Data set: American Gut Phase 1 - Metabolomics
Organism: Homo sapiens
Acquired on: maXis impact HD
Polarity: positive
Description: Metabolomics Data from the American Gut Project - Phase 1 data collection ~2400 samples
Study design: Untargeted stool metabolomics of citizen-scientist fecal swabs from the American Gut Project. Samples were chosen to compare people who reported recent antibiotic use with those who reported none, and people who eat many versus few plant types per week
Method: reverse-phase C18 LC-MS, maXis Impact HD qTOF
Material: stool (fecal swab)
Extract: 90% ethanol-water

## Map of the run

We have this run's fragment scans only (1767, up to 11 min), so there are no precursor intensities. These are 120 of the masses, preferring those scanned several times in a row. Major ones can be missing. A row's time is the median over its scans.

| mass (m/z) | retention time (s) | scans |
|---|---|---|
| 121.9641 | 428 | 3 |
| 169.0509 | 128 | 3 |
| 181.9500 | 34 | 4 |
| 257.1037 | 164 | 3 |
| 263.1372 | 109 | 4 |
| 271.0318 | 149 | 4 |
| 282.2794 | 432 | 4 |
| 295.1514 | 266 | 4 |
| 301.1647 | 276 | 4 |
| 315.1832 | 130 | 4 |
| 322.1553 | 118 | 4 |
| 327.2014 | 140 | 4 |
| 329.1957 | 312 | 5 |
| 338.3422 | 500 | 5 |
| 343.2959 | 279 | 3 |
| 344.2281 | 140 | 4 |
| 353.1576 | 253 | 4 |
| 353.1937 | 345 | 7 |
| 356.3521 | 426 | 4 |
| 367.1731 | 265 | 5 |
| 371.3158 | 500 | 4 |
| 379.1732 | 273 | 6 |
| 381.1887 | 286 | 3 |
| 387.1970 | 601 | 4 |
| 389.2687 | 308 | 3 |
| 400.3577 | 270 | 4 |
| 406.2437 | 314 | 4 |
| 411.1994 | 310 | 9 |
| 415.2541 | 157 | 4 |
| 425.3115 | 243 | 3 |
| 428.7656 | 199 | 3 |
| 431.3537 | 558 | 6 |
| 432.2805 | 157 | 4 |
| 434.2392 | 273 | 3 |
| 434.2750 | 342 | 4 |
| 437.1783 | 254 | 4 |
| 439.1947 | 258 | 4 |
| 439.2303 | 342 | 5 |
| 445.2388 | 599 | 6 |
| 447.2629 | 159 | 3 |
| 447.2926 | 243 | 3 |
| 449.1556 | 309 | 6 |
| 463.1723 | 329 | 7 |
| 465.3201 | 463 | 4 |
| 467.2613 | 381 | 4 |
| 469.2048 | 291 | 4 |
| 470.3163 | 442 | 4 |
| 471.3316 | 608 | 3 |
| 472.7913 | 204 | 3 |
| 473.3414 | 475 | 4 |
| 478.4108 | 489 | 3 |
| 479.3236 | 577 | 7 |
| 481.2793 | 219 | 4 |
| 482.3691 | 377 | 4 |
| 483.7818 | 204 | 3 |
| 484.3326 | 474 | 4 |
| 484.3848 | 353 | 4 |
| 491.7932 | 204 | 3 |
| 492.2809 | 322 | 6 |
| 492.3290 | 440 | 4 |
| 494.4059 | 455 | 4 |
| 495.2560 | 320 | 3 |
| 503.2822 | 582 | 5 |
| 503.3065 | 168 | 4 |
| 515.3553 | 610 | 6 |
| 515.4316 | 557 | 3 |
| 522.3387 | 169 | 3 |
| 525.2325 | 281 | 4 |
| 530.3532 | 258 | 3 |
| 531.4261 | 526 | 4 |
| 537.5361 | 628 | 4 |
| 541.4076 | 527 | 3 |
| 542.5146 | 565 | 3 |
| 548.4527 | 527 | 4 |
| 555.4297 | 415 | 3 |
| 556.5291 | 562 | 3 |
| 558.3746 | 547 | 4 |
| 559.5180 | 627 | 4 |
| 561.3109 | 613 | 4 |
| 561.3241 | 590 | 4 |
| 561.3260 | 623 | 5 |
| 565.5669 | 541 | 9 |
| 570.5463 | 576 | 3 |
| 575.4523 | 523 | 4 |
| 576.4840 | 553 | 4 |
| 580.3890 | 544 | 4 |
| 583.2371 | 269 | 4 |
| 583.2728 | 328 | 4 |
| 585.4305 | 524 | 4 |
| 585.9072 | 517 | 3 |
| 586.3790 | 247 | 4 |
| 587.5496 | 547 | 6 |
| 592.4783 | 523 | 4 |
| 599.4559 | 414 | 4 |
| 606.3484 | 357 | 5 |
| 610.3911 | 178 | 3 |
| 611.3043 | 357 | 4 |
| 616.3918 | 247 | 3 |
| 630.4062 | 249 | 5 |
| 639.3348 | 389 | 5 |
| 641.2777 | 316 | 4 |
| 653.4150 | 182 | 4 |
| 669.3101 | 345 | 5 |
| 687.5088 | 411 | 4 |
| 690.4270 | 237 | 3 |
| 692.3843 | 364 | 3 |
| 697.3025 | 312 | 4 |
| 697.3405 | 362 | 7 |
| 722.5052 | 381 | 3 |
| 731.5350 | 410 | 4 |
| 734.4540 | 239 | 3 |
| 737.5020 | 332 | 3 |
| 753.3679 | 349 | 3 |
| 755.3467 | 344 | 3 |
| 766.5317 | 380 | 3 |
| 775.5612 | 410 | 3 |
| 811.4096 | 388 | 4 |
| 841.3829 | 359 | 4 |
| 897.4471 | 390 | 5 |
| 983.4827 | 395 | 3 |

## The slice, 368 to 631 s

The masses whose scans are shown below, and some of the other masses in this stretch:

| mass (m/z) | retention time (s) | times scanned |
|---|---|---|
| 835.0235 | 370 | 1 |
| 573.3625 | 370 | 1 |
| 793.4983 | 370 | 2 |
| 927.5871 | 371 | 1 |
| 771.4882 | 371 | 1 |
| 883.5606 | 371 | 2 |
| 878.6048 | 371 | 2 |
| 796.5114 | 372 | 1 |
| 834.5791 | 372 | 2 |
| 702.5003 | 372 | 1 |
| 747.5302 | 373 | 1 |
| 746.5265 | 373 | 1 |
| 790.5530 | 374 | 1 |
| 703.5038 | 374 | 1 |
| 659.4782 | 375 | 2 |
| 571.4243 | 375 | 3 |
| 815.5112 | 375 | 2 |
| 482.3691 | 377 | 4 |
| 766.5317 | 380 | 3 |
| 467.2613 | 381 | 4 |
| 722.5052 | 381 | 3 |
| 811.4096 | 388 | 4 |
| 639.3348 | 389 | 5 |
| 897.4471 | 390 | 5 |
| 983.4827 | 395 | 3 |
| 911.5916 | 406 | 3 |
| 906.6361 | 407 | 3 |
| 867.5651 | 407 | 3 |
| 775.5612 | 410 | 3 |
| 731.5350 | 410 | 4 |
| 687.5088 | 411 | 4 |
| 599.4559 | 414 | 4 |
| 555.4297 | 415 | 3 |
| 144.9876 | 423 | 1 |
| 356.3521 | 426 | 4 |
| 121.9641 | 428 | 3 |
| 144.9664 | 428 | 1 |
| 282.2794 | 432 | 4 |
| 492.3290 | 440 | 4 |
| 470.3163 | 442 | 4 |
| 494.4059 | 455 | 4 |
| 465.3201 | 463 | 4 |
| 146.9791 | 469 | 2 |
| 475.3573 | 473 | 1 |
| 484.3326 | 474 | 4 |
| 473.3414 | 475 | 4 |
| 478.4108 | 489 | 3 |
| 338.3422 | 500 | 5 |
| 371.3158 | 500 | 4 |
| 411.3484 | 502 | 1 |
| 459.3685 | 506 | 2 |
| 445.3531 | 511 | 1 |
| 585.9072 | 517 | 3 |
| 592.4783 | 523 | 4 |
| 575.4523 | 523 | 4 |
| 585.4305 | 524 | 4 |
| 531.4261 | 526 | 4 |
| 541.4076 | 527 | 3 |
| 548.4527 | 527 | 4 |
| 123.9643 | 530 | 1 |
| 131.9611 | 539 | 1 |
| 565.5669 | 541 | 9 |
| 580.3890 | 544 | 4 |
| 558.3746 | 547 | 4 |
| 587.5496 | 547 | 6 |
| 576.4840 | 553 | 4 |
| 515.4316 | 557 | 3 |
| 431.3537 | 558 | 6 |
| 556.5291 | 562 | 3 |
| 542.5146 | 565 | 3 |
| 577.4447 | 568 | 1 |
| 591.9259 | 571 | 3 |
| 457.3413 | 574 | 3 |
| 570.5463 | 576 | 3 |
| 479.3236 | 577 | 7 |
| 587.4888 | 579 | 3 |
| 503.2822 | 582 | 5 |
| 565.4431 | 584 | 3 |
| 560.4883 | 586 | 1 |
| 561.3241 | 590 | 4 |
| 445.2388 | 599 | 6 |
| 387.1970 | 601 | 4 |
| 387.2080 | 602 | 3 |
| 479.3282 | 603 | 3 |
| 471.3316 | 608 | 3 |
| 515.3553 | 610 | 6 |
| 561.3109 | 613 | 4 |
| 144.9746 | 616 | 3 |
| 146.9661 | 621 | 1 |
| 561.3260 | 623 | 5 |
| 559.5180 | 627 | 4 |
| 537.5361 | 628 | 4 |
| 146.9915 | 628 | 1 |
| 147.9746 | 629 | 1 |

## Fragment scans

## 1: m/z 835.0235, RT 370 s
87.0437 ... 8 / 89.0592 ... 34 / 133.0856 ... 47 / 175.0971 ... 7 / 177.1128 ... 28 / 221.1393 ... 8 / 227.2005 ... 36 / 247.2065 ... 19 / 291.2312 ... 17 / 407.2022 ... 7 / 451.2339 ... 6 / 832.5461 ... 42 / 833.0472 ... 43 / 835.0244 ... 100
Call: Fragments with one fitting formula: 89.0592 C4H9O2+, 87.0437 C4H7O2+.

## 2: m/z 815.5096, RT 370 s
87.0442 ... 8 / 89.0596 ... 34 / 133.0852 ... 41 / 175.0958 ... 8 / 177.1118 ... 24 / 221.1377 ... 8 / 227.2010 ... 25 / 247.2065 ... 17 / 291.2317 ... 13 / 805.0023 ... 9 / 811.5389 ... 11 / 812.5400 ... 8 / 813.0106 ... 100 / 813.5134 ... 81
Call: Fragments with one fitting formula: 89.0596 C4H9O2+, 87.0442 C4H7O2+.

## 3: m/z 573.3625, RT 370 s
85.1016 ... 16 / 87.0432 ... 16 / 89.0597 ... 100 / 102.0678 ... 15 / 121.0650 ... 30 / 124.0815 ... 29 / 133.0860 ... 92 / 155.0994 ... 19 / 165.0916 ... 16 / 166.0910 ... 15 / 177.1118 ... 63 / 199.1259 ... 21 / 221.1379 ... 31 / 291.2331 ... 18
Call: C30H53O10+; most likely C30H52O10 as [M+H]+. No structure assigned. Confidence 0.85.
Peak assignments:
85.1016 = C6H13+
87.0432 = C4H7O2+
89.0597 = C4H9O2+
121.0650 = C8H9O+
165.0916 = C10H13O2+
221.1379 = C10H21O5+
291.2331 = C19H31O2+

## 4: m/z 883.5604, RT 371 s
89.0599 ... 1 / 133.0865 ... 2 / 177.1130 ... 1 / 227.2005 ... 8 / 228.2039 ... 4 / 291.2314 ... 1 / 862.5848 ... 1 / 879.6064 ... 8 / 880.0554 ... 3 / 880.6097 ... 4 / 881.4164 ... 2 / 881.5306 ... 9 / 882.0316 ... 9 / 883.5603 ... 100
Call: Tentative composition C42H84NaO17+.

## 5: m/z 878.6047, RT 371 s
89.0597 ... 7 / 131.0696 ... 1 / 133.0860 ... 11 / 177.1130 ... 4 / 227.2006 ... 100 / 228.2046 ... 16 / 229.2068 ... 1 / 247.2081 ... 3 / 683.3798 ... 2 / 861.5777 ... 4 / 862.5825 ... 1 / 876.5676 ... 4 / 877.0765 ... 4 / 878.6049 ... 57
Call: Likely CCCCCCCCCCCC(=O)OCCOCCOCCOCCOCCOCCOCCOCCOCCOCCOCCOCCOCCOCCOCCO or a close isomer (C42H84O17, [M+NH4]+). Confidence 0.76. Likely class: Fatty Acyls.
Peak assignments:
89.0597 = C4H9O2+
227.2006 = C14H27O2+
878.6049 = C42H88NO17+ precursor

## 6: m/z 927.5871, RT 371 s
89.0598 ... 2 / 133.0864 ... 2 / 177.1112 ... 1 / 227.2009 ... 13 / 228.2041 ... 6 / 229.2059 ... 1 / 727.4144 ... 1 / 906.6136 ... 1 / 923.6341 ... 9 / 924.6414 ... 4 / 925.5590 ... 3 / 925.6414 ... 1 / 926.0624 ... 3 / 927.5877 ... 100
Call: Tentative composition C44H88NaO18+. This scan alone may not settle the call.

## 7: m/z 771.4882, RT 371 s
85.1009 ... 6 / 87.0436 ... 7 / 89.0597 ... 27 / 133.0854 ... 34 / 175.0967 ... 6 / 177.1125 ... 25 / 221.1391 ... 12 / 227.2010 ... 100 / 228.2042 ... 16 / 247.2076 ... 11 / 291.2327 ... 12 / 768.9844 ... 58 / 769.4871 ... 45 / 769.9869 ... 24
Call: Tentative composition C39H72NaO13+. This scan alone may not settle the call. Confidence 0.72.
Structure candidates for C39H72O13 [M+Na]+, most likely first:
CCCCCCCCCc1ccc(OCCOCCOCCOCCOCCOCCOCCOCCOCCOCCOCCOCCO)cc1, p=0.30
CCCCCCC(C)(C)c1ccc(OCCOCCOCCOCCOCCOCCOCCOCCOCCOCCOCCOCCO)cc1, p=0.05
not listed, p=0.65
Peak assignments:
85.1009 = C6H13+
87.0436 = C4H7O2+
89.0597 = C4H9O2+
175.0967 = C8H15O4+
221.1391 = C10H21O5+
227.2010 = C14H27O2+
291.2327 = C19H31O2+

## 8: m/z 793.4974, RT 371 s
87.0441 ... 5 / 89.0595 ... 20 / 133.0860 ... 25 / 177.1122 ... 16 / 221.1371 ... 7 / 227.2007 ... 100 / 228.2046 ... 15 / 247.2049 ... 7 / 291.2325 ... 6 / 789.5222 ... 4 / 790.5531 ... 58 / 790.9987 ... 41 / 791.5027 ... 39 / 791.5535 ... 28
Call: Fragments with one fitting formula: 89.0595 C4H9O2+.

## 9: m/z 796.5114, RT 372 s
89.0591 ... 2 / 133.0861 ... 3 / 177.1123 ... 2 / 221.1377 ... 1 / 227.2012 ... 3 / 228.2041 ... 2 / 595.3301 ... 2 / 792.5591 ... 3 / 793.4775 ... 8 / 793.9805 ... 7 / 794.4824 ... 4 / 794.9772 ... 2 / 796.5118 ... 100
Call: Fragments with one fitting formula: 89.0591 C4H9O2+.

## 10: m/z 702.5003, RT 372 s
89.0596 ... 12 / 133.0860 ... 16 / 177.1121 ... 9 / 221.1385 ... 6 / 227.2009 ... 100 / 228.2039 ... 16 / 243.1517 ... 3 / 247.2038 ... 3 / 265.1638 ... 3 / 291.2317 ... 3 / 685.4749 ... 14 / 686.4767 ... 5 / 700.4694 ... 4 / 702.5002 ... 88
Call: Likely CCCCCCCCCCCC(=O)OCCOCCOCCOCCOCCOCCOCCOCCOCCOCCOCCO or a close isomer (C34H68O13, [M+NH4]+). Confidence 0.74. Likely class: Fatty Acyls.
Peak assignments:
89.0596 = C4H9O2+
221.1385 = C10H21O5+
227.2009 = C14H27O2+
685.4749 = C34H69O13+ (NH3 lost)
702.5002 = C34H72NO13+ precursor

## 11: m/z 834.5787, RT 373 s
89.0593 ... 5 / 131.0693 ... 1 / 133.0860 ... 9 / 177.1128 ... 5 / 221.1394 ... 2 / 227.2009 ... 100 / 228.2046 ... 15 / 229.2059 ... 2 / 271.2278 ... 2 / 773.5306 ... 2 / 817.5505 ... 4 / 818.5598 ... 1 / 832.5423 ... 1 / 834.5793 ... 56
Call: Likely CCCCCCCCCCCC(=O)OCCOCCOCCOCCOCCOCCOCCOCCOCCOCCOCCOCCOCCOCCO or a close isomer (C40H80O16, [M+NH4]+). Confidence 0.76. Likely class: Fatty Acyls.
Peak assignments:
89.0593 = C4H9O2+
227.2009 = C14H27O2+
834.5793 = C40H84NO16+ precursor

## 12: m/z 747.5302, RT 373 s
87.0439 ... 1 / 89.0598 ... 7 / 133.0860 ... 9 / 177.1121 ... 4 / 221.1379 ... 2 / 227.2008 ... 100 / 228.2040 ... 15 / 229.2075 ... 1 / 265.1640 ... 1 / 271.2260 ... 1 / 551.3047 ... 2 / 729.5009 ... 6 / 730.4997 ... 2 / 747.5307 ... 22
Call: Tentatively CCCCCCCCCCCC(=O)OCCOCCOCCOCCOCCOCCOCCOCCOCCOCCOCCOCCO or a related isomer (C36H72O14, [M+NH4]+). Confidence 0.62. Likely class: Fatty Acyls. What was isolated is the M+1 isotope of that ion.

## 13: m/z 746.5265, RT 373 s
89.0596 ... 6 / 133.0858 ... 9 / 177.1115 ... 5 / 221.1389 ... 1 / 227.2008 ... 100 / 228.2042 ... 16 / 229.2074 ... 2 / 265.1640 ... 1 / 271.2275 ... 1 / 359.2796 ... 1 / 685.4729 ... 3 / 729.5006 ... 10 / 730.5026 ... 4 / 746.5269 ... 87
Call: Likely CCCCCCCCCCCC(=O)OCCOCCOCCOCCOCCOCCOCCOCCOCCOCCOCCOCCO or a close isomer (C36H72O14, [M+NH4]+). Confidence 0.72. Likely class: Fatty Acyls.
Peak assignments:
89.0596 = C4H9O2+
227.2008 = C14H27O2+
729.5006 = C36H73O14+ (NH3 lost)
746.5269 = C36H76NO14+ precursor

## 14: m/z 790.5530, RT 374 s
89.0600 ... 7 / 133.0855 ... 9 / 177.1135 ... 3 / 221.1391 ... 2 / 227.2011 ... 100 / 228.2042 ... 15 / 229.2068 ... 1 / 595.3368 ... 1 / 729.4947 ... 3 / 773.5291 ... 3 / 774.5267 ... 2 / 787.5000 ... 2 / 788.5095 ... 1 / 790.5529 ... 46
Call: Likely CCCCCCCCCCCC(=O)OCCOCCOCCOCCOCCOCCOCCOCCOCCOCCOCCOCCOCCO or a close isomer (C38H76O15, [M+NH4]+). Confidence 0.74. Likely class: Fatty Acyls.
Peak assignments:
89.0600 = C4H9O2+
227.2011 = C14H27O2+
790.5529 = C38H80NO15+ precursor

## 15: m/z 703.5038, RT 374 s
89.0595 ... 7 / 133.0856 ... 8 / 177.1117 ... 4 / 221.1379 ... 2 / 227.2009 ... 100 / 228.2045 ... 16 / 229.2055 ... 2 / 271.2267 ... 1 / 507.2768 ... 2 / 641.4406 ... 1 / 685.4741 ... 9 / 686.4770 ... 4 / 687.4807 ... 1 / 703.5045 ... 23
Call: Tentative composition C34H72NO13+. What was isolated is the M+1 isotope of that ion. Confidence 0.68.

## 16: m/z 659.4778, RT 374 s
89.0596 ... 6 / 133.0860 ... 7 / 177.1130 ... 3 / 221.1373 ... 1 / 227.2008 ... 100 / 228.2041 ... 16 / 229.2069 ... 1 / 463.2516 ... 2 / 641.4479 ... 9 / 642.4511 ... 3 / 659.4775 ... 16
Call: Fragments with one fitting formula: 89.0596 C4H9O2+.

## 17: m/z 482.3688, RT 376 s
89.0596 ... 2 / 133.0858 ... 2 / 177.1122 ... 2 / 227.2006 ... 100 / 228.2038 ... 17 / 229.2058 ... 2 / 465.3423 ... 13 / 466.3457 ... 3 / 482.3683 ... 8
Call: Likely CCCCCCCCCCCC(=O)OCCOCCOCCOCCOCCOCCO or a close isomer (C24H48O8, [M+NH4]+). Confidence 0.77. Likely class: Fatty Acyls.
Peak assignments:
227.2006 = C14H27O2+
465.3423 = C24H49O8+ (NH3 lost)
482.3683 = C24H52NO8+ precursor

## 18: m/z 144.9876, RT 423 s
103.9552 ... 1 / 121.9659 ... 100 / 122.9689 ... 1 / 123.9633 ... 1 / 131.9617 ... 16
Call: Likely inorganic or metal-containing ion. Confidence 0.80.

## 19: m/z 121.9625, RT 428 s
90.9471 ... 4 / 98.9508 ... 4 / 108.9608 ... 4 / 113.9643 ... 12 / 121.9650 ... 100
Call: Likely inorganic or metal-containing ion. Confidence 0.65.

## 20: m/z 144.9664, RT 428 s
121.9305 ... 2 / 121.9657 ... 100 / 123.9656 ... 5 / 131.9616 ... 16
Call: Likely inorganic or metal-containing ion. Confidence 0.80.

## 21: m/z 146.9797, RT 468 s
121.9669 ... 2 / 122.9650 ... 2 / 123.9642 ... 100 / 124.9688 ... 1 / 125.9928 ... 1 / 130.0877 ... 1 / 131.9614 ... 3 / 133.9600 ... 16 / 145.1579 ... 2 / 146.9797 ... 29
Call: Likely inorganic or metal-containing ion. Confidence 0.80.

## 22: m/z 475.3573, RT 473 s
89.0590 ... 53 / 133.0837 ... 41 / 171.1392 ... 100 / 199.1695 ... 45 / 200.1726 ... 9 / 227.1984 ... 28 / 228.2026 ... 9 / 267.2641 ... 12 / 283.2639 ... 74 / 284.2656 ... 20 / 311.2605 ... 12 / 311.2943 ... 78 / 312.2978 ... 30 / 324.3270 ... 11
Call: Fragments with one fitting formula: 89.0590 C4H9O2+.

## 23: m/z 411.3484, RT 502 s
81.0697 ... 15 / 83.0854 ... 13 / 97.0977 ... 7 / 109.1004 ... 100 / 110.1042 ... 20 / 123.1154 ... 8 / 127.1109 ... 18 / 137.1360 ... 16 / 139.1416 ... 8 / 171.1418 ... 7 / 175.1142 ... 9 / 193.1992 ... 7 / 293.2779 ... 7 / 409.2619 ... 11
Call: Tentative composition C25H47O4+. Confidence 0.67.
Peak assignments:
81.0697 = C6H9+
83.0854 = C6H11+
109.1004 = C8H13+
127.1109 = C8H15O+

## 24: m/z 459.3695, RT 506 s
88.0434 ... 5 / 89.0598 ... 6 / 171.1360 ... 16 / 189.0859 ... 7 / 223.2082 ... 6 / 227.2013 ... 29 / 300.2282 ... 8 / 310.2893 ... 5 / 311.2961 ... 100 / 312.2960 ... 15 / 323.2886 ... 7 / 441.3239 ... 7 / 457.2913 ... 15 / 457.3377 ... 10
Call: Tentative composition C26H51O6+. This scan alone may not settle the call.

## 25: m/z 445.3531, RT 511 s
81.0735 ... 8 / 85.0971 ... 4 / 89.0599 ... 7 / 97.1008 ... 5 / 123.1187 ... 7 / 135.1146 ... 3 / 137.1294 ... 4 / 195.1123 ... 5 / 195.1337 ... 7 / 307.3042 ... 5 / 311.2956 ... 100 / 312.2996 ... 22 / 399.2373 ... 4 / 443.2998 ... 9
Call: Tentative composition C25H49O6+. This scan alone may not settle the call. Confidence 0.80.
Peak assignments:
97.1008 = C7H13+
311.2956 = C20H39O2+

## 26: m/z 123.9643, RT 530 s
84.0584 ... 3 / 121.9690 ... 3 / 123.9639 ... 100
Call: Likely inorganic or metal-containing ion. This scan alone may not settle the call. Confidence 0.65.

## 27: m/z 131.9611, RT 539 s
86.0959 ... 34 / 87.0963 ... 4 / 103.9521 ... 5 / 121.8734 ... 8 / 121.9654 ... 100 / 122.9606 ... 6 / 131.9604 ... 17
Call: Likely inorganic or metal-containing ion. This scan alone may not settle the call. Confidence 0.73.

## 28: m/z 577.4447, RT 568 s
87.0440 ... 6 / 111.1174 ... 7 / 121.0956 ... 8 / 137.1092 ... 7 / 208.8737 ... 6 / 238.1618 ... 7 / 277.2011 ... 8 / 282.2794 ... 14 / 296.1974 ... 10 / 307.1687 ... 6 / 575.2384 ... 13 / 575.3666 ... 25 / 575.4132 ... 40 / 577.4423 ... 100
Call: Tentative composition C35H61O6+. This scan alone may not settle the call.

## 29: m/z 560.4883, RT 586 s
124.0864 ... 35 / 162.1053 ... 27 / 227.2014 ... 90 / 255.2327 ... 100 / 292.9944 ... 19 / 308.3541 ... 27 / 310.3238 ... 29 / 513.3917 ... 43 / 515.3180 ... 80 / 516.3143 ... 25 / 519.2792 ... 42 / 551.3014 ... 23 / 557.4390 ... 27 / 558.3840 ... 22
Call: Tentative composition C32H66NO6+. This ion alone may not settle the call.

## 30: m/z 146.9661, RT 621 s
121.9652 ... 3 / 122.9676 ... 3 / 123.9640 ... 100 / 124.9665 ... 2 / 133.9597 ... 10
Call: Likely inorganic or metal-containing ion. Confidence 0.80.

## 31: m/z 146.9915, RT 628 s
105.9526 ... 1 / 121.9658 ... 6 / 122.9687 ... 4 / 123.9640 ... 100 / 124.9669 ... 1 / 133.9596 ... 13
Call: Likely inorganic or metal-containing ion. Confidence 0.80.

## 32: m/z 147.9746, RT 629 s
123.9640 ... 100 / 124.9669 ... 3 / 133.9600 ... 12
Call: Likely inorganic or metal-containing ion. Confidence 0.80.

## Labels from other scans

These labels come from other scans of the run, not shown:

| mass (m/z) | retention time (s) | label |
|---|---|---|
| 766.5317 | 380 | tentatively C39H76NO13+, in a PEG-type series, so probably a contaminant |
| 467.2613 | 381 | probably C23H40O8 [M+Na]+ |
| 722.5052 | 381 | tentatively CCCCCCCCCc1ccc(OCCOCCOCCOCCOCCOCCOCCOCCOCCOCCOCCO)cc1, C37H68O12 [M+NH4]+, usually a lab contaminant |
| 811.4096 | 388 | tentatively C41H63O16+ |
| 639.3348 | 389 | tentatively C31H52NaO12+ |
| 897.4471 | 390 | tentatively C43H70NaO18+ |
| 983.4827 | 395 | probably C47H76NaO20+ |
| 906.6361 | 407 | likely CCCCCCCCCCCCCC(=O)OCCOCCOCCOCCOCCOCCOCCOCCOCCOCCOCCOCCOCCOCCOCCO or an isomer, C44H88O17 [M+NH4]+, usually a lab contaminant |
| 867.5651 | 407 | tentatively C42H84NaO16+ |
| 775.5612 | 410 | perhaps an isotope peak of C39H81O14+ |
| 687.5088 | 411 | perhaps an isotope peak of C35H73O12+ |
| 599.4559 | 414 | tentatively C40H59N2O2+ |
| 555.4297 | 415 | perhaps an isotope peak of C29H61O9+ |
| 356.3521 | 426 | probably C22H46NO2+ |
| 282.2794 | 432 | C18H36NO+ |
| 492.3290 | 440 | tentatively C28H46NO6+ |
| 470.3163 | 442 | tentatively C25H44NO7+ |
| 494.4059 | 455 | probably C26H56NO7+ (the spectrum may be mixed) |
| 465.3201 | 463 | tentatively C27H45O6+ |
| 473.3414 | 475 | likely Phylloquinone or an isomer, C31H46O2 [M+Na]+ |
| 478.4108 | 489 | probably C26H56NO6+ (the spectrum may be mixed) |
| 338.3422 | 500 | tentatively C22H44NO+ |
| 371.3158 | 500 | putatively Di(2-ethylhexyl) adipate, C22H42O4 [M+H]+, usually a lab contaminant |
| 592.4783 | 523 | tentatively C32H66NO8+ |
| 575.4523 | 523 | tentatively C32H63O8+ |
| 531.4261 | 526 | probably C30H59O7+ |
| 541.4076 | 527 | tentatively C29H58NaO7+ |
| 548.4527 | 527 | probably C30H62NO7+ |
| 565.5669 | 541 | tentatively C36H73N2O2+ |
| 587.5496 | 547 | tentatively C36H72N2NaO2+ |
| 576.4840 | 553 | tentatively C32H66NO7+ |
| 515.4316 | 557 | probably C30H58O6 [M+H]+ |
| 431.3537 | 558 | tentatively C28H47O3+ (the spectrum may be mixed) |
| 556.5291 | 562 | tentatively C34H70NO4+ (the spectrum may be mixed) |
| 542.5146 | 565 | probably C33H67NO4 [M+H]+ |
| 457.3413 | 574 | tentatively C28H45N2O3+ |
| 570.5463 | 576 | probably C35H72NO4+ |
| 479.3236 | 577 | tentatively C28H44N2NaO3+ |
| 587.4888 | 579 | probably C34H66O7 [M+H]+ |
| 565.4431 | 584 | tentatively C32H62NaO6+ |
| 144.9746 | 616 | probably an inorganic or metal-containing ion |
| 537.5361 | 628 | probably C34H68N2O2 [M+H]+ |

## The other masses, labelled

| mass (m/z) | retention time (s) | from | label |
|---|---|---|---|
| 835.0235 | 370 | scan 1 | not assigned |
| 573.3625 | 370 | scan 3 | probably C30H52O10 [M+H]+ |
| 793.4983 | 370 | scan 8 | not assigned |
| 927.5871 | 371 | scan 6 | tentatively C44H88NaO18+ |
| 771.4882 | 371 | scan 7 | tentatively C39H72NaO13+ |
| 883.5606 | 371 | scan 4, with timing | probably [M+Na]+ of the molecule that gives 878.6048 (C42H84O17), usually a lab contaminant |
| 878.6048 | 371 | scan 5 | likely CCCCCCCCCCCC(=O)OCCOCCOCCOCCOCCOCCOCCOCCOCCOCCOCCOCCOCCOCCOCCO or an isomer, C42H84O17 [M+NH4]+, usually a lab contaminant |
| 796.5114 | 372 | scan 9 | not assigned |
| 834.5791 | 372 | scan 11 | likely CCCCCCCCCCCC(=O)OCCOCCOCCOCCOCCOCCOCCOCCOCCOCCOCCOCCOCCOCCO or an isomer, C40H80O16 [M+NH4]+, usually a lab contaminant |
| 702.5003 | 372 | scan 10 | likely CCCCCCCCCCCC(=O)OCCOCCOCCOCCOCCOCCOCCOCCOCCOCCOCCO or an isomer, C34H68O13 [M+NH4]+, usually a lab contaminant |
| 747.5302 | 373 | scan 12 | perhaps an isotope peak of C36H76NO14+, in a PEG-type series, so probably a contaminant |
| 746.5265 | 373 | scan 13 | likely CCCCCCCCCCCC(=O)OCCOCCOCCOCCOCCOCCOCCOCCOCCOCCOCCOCCO or an isomer, C36H72O14 [M+NH4]+, usually a lab contaminant |
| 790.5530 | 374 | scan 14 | likely CCCCCCCCCCCC(=O)OCCOCCOCCOCCOCCOCCOCCOCCOCCOCCOCCOCCOCCO or an isomer, C38H76O15 [M+NH4]+, usually a lab contaminant |
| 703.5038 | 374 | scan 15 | perhaps an isotope peak of C34H72NO13+, in a PEG-type series, so probably a contaminant |
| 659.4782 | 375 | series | probably an ethoxylated polymer, in a series with steps of C2H4O |
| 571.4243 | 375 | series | probably an ethoxylated polymer, in a series with steps of C2H4O |
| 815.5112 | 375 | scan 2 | not assigned |
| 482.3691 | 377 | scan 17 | likely CCCCCCCCCCCC(=O)OCCOCCOCCOCCOCCOCCO or an isomer, C24H48O8 [M+NH4]+, usually a lab contaminant |
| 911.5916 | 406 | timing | probably [M+Na]+ of the molecule that gives 906.6361 (C44H88O17), usually a lab contaminant |
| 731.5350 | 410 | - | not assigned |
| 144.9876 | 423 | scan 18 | probably an inorganic or metal-containing ion |
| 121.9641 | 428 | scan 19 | probably an inorganic or metal-containing ion |
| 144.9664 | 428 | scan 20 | probably an inorganic or metal-containing ion |
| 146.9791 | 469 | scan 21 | probably an inorganic or metal-containing ion |
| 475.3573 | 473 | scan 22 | not assigned |
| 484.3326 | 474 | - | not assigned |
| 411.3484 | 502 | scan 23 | tentatively C25H47O4+ |
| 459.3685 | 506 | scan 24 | tentatively C26H51O6+ |
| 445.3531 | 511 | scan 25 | tentatively C25H49O6+ |
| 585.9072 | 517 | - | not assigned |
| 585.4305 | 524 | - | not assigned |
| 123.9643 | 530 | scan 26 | probably an inorganic or metal-containing ion |
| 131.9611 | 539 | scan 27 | probably an inorganic or metal-containing ion |
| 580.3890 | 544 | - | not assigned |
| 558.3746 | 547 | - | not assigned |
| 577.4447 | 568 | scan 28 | tentatively C35H61O6+ |
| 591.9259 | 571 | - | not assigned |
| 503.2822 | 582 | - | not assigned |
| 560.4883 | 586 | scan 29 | tentatively C32H66NO6+ |
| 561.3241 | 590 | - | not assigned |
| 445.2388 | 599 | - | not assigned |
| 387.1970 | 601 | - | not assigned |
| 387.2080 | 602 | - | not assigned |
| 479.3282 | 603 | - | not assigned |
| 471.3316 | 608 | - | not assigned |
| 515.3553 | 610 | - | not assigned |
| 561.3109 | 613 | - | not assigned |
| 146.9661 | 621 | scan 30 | probably an inorganic or metal-containing ion |
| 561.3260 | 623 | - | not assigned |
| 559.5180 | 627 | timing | probably [M+Na]+ of the molecule that gives 537.5361 (C34H68N2O2) |
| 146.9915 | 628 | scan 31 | probably an inorganic or metal-containing ion |
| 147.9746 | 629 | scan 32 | probably an inorganic or metal-containing ion |

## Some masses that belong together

- At 371 s, 2 masses probably come from one molecule, likely CCCCCCCCCCCC(=O)OCCOCCOCCOCCOCCOCCOCCOCCOCCOCCOCCOCCOCCOCCOCCO or an isomer (C42H84O17), usually a lab contaminant: 878.6048 [M+NH4]+ and 883.5606 [M+Na]+.
- At 407 s, 2 masses probably come from one molecule, likely CCCCCCCCCCCCCC(=O)OCCOCCOCCOCCOCCOCCOCCOCCOCCOCCOCCOCCOCCOCCOCCO or an isomer (C44H88O17), usually a lab contaminant: 906.6361 [M+NH4]+ and 911.5916 [M+Na]+.
- At 628 s, 2 masses probably come from one molecule, C34H68N2O2: 537.5361 [M+H]+ and 559.5180 [M+Na]+.